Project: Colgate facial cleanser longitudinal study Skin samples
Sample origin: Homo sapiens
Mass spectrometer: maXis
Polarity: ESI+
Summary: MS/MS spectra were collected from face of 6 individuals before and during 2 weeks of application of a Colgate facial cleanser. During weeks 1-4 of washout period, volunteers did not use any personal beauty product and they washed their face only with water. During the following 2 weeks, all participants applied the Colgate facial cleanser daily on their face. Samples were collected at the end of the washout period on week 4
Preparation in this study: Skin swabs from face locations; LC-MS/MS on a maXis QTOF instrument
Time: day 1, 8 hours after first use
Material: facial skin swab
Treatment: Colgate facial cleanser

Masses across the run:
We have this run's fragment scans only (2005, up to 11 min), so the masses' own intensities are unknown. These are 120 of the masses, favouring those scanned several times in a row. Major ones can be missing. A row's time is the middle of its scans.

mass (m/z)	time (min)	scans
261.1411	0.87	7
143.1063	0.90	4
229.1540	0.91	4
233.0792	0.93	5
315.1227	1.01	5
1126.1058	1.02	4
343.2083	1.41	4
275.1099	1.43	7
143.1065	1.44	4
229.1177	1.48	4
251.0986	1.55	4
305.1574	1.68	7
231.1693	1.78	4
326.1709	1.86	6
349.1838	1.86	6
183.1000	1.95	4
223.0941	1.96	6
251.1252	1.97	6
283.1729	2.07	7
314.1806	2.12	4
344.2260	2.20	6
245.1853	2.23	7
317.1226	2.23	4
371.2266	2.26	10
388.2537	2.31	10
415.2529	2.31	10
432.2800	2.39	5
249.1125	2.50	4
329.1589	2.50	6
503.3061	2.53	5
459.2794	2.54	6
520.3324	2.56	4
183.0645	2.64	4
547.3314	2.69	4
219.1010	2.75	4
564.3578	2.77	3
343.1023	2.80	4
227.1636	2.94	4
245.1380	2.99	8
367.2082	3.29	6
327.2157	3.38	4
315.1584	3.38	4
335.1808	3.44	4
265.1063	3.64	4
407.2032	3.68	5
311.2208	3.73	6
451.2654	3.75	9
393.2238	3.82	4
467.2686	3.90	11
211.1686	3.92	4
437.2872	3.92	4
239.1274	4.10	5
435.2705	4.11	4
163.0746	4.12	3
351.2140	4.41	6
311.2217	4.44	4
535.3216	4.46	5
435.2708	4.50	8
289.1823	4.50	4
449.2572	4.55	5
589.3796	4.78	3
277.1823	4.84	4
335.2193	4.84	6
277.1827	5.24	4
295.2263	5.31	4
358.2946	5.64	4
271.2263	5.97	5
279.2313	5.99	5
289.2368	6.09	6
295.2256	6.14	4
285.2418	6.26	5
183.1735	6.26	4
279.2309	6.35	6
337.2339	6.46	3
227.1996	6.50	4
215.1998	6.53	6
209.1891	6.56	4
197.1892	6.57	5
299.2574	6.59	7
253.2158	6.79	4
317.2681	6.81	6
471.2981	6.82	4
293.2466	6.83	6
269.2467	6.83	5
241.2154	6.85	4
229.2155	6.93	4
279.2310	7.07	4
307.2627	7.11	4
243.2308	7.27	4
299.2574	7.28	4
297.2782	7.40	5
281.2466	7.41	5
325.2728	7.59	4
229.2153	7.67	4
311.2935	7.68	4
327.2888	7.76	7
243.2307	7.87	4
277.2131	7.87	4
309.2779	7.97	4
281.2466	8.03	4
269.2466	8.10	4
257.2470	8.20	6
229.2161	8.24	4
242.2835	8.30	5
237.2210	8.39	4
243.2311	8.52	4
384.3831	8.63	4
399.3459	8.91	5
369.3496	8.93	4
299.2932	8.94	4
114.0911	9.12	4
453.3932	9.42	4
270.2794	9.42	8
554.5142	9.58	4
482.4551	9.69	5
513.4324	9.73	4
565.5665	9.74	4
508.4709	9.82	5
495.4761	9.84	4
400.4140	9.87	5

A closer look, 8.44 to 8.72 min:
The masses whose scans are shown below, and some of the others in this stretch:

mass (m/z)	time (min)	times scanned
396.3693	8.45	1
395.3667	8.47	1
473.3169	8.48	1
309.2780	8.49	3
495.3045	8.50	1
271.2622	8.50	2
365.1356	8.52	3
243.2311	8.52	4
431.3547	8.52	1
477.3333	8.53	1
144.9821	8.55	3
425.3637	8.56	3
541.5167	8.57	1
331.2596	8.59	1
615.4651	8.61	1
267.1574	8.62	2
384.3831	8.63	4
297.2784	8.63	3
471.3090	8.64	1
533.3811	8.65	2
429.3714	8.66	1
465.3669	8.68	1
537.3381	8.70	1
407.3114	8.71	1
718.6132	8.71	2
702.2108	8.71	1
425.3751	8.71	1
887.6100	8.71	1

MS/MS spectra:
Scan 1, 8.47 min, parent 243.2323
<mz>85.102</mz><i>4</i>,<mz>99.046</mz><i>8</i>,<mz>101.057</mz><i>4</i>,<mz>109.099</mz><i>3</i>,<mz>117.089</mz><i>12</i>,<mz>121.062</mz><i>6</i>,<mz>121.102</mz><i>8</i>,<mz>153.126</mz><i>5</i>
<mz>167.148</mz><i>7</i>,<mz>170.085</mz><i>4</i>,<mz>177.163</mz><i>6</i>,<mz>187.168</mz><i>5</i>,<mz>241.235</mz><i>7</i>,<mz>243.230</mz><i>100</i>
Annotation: Best ion formula, uncertain: C15H31O2+. May be an in-source fragment.

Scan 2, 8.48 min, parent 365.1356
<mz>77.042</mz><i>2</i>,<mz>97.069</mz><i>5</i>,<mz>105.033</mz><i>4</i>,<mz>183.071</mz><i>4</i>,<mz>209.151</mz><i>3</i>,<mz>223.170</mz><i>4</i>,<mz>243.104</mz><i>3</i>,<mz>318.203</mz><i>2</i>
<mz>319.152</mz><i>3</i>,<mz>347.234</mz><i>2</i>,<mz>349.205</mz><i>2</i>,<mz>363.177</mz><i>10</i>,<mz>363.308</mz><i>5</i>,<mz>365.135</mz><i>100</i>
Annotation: Best ion formula, uncertain: C20H22NaO5+. This ion alone may not settle the call.

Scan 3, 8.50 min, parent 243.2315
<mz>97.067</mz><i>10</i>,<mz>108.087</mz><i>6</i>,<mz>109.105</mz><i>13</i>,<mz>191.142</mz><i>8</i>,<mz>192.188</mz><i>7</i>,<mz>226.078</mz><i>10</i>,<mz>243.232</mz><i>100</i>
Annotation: Best ion formula, uncertain: C15H31O2+. May be an in-source fragment.

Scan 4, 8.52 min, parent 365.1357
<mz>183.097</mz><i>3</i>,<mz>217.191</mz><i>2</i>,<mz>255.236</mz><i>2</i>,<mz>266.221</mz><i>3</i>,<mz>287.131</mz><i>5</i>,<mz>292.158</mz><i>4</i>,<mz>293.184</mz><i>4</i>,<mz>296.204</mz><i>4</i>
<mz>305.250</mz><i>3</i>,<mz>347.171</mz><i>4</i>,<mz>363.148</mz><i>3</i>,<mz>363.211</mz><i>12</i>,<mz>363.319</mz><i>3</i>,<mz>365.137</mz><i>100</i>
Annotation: Best ion formula, uncertain: C20H22NaO5+. This ion alone may not settle the call.

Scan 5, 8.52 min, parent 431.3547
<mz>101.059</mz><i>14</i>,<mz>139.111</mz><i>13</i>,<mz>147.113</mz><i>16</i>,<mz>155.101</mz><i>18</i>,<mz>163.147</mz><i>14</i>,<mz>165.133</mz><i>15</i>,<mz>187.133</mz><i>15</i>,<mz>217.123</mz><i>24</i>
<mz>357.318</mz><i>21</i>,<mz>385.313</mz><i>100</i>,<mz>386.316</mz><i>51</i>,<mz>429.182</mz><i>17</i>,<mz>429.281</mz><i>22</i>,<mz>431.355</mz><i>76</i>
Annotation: Best ion formula, uncertain: C25H51O3S+. Estimated probability 0.60.
Annotated peaks: 101.059 = C5H9O2+ | 139.111 = C9H15O+ | 163.147 = C12H19+ | 187.133 = C10H19O3+ | 357.318 = C22H45OS+ | 385.313 = C23H45O2S+ | 431.355 = C25H51O3S+ (precursor)

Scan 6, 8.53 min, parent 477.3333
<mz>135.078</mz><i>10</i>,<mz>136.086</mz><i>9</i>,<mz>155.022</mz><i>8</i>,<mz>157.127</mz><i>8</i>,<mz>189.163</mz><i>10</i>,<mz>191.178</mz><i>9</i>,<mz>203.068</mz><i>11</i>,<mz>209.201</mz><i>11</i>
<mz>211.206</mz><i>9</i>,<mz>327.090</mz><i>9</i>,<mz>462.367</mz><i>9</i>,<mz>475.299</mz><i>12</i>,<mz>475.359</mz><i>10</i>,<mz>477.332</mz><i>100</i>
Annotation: Unassigned.

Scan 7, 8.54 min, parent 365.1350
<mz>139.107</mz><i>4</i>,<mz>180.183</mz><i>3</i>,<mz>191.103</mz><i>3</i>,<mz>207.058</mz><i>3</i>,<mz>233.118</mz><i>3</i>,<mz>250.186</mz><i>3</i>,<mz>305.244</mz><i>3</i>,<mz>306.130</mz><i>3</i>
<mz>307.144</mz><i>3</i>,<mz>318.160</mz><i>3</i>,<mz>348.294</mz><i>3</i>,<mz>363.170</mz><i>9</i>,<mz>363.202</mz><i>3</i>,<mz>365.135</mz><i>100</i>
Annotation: Best ion formula, uncertain: C20H22NaO5+. This ion alone may not settle the call.

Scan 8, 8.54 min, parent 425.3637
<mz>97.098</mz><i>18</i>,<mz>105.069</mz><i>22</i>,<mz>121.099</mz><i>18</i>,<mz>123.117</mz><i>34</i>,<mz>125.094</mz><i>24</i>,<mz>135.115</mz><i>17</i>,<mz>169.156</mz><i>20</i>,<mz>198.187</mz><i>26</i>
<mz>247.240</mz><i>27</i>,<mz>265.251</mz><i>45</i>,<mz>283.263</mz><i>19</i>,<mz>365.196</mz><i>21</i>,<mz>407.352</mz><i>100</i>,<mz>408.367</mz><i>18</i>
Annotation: Ion C26H49O4+, likely [M+H]+ of C26H48O4; structure open.

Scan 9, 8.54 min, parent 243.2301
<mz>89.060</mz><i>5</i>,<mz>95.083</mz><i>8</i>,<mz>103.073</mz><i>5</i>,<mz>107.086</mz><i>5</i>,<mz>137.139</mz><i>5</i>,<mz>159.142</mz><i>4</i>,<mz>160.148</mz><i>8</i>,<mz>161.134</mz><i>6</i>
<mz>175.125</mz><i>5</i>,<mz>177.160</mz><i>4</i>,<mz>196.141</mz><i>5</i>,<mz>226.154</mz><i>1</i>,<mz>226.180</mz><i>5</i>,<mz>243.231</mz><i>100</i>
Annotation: Best ion formula, uncertain: C15H31O2+. This scan alone may not settle the call.

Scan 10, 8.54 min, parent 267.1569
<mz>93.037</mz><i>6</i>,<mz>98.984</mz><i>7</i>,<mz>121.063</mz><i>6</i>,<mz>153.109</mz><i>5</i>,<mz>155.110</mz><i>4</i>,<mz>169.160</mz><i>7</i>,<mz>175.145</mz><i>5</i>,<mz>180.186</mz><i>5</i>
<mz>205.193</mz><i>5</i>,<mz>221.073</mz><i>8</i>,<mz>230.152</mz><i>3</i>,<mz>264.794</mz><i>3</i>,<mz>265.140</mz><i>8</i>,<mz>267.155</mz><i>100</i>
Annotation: Best ion formula, uncertain: C13H24NaO4+. This scan alone may not settle the call.

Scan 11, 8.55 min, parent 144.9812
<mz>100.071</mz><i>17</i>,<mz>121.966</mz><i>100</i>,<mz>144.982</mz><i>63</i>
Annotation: Best ion formula, uncertain: C2H7ClO3P+. This scan alone may not settle the call. Much of the strong signal is not assigned to this ion.

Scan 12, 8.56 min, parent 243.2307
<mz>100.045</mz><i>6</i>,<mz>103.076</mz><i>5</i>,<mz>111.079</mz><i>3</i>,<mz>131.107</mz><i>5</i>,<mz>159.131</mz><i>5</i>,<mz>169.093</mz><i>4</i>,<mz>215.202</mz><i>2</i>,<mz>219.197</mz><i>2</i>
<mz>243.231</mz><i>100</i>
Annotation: Best ion formula, uncertain: C15H31O2+. May be an in-source fragment.

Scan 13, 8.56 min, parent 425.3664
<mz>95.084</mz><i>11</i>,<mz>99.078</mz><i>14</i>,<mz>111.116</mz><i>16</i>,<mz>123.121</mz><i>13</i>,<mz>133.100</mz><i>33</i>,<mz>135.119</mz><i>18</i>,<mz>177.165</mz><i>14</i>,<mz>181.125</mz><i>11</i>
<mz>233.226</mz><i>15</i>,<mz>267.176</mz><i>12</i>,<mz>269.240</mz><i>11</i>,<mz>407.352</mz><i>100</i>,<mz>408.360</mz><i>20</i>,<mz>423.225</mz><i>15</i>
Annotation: Low-mass fragments fit 111.116 C8H15+.

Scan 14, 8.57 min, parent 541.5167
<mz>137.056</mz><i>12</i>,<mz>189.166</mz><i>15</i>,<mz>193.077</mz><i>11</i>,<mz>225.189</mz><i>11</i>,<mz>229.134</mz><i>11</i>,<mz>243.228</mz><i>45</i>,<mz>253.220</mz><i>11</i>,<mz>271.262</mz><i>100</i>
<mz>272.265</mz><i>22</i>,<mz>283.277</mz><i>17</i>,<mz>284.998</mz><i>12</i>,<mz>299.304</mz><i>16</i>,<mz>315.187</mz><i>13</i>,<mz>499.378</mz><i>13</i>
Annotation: Best ion formula, uncertain: C34H69O4+. Much of the strong signal is not assigned to this ion.

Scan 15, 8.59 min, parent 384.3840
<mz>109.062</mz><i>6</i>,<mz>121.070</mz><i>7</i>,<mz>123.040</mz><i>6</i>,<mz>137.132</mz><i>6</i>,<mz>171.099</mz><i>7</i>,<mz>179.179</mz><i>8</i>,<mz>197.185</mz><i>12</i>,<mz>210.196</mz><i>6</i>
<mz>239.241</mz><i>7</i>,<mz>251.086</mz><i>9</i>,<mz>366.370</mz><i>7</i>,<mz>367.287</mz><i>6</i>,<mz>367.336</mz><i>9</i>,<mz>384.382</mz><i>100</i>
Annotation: Best ion formula, uncertain: C24H50NO2+.

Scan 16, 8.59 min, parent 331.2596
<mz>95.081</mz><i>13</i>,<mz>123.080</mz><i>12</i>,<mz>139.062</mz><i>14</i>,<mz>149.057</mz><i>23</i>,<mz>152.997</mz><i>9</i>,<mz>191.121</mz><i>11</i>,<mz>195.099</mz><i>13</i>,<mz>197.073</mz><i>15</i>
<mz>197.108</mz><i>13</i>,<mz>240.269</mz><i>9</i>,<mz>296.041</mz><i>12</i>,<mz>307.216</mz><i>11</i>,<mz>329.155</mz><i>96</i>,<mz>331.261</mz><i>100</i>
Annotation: Best ion formula, uncertain: C20H36NaO2+. This ion alone may not settle the call.

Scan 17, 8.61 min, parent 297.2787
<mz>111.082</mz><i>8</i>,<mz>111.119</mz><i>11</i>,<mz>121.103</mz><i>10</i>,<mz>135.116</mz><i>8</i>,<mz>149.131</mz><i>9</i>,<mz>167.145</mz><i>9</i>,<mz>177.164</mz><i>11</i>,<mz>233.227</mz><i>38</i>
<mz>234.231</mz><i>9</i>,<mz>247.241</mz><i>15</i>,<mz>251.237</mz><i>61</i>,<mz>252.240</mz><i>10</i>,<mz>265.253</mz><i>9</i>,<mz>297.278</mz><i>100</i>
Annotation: Ion C19H37O2+, likely [M+H]+ of C19H36O2; structure open. Estimated probability 0.74.
Annotated peaks: 135.116 = C10H15+ | 149.131 = C11H17+ | 233.227 = C17H29+ | 247.241 = C18H31+ | 251.237 = C17H31O+ | 265.253 = C18H33O+ | 297.278 = C19H37O2+ (precursor)

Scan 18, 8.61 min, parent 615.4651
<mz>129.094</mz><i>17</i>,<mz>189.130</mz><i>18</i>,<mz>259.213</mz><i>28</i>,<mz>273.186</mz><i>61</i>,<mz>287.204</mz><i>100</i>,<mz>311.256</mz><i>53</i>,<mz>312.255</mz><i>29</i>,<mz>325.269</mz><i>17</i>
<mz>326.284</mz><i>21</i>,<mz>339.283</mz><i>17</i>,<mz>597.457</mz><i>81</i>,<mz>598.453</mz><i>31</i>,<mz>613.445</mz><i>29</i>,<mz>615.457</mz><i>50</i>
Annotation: Precursor loses H2O to 597.457.

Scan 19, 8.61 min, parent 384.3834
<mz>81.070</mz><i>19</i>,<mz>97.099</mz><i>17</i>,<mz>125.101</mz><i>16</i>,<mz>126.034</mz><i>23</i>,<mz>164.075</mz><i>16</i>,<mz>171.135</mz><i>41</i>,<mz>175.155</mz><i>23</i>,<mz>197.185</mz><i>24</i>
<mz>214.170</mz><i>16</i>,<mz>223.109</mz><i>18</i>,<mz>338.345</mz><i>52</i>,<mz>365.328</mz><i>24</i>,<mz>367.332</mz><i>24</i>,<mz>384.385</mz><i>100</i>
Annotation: Best ion formula, uncertain: C24H50NO2+.

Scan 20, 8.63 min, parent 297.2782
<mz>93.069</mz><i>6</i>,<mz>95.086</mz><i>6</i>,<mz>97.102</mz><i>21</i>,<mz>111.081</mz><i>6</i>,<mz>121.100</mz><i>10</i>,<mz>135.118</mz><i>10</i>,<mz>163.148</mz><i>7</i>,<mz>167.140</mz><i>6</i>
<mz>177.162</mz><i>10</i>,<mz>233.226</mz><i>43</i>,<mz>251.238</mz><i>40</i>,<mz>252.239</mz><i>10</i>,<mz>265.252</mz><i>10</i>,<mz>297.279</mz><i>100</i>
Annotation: Tentatively the lipid FA 17:1 ethyl ester (C19H36O2, [M+H]+). Estimated probability 0.52.
Annotated peaks: 93.069 = C7H9+ | 95.086 = C7H11+ | 97.102 = C7H13+ | 111.081 = C7H11O+ | 121.100 = C9H13+ | 163.148 = C12H19+ | 233.226 = C17H29+ | 251.238 = C17H31O+ | 265.252 = C18H33O+ | 297.279 = C19H37O2+ (precursor)

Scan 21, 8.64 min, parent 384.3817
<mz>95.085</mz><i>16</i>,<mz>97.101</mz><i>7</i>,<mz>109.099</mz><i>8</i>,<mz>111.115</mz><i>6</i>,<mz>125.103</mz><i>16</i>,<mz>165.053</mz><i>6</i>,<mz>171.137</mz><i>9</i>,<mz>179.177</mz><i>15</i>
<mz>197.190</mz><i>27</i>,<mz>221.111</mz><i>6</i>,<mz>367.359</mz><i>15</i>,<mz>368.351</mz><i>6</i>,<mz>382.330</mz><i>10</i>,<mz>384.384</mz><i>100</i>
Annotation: Best ion formula, uncertain: C24H50NO2+.

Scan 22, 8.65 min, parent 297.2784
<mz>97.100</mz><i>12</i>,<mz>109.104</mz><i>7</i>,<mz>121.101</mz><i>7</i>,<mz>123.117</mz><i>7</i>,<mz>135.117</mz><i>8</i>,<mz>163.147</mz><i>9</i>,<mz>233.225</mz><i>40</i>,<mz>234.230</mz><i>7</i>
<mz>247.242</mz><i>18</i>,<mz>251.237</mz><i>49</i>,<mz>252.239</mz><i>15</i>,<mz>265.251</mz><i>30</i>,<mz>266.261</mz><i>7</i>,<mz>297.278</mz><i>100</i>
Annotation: Composition C19H37O2+; not identified further. Estimated probability 0.99. Likely class: Fatty Acyls.
Annotated peaks: 97.100 = C7H13+ | 121.101 = C9H13+ | 123.117 = C9H15+ | 135.117 = C10H15+ | 163.147 = C12H19+ | 233.225 = C17H29+ | 247.242 = C18H31+ | 251.237 = C17H31O+ | 265.251 = C18H33O+ | 297.278 = C19H37O2+ (precursor)

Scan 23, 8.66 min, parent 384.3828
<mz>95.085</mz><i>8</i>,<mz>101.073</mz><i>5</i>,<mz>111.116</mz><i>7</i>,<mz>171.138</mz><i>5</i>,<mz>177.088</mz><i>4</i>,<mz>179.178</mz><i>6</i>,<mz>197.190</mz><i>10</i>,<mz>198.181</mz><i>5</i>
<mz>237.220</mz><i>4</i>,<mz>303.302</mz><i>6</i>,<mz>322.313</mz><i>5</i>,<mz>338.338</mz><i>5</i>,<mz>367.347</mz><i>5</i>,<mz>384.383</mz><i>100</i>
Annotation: Composition C24H50NO2+; not identified further.

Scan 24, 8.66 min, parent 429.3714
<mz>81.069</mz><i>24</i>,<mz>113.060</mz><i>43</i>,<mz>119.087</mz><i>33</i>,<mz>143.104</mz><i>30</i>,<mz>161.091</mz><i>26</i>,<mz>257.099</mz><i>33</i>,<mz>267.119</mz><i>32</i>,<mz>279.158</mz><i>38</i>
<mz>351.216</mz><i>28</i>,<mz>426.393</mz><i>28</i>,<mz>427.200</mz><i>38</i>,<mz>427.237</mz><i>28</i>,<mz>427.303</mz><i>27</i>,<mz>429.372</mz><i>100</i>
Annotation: Best ion formula, uncertain: C29H49O2+. Much of the strong signal is not assigned to this ion.

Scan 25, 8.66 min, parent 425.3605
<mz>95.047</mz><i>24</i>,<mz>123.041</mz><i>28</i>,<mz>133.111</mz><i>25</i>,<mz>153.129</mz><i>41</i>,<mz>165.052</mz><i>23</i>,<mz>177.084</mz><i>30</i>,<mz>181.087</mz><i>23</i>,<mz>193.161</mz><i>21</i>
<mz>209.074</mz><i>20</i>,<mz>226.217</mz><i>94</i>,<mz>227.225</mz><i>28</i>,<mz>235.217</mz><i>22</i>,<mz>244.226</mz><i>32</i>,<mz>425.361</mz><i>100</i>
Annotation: Best ion formula, uncertain: C26H49O4+. This scan alone may not settle the call. Much of the strong signal is not assigned to this ion.

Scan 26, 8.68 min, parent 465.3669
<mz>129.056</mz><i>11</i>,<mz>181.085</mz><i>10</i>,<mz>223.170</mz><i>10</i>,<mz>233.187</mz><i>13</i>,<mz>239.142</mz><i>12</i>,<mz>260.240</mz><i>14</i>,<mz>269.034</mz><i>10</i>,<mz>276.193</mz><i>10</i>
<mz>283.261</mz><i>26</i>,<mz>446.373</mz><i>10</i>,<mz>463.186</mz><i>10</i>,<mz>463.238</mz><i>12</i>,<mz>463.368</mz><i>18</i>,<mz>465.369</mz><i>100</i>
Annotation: Best ion formula, uncertain: C30H50NaO2+. This ion alone may not settle the call.

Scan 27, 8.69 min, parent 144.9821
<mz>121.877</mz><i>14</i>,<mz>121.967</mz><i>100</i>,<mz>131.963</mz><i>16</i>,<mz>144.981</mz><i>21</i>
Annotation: Best ion formula, uncertain: C5H2N2NaS+. This scan alone may not settle the call. Much of the strong signal is not assigned to this ion.

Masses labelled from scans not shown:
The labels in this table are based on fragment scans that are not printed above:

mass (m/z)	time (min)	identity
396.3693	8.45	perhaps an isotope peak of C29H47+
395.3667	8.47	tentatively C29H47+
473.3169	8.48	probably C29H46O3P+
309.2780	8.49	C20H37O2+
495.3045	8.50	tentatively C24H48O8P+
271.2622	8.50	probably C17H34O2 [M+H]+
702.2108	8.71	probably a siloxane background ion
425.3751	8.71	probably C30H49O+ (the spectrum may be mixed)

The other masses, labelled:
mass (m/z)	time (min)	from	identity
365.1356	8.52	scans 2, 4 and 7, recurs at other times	tentatively C20H22NaO5+ (perhaps background, or a peak's tail)
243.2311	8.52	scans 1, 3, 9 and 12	tentatively C15H31O2+
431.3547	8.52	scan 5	tentatively C25H51O3S+
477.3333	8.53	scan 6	unknown
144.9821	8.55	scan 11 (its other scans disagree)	tentatively C2H7ClO3P+ (the spectrum may be mixed)
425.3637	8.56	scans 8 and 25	probably C26H48O4 [M+H]+
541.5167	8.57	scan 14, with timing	probably [2M+H]+ of the molecule that gives 271.2622 (C17H34O2)
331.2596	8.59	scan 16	tentatively C20H36NaO2+
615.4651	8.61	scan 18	unknown
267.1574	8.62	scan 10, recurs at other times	tentatively C13H24NaO4+ (perhaps background, or a peak's tail)
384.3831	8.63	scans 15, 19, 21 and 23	tentatively C24H50NO2+
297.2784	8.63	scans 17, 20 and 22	tentatively FA 17:1 ethyl ester, C19H36O2 [M+H]+
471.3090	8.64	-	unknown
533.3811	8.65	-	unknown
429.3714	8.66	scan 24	tentatively C29H49O2+ (the spectrum may be mixed)
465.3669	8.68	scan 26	tentatively C30H50NaO2+
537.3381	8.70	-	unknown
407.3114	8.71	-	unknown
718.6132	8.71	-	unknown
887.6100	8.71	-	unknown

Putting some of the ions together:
- At 8.50 min, 2 masses probably come from one molecule, C17H34O2: 271.2622 [M+H]+ and 541.5167 [2M+H]+.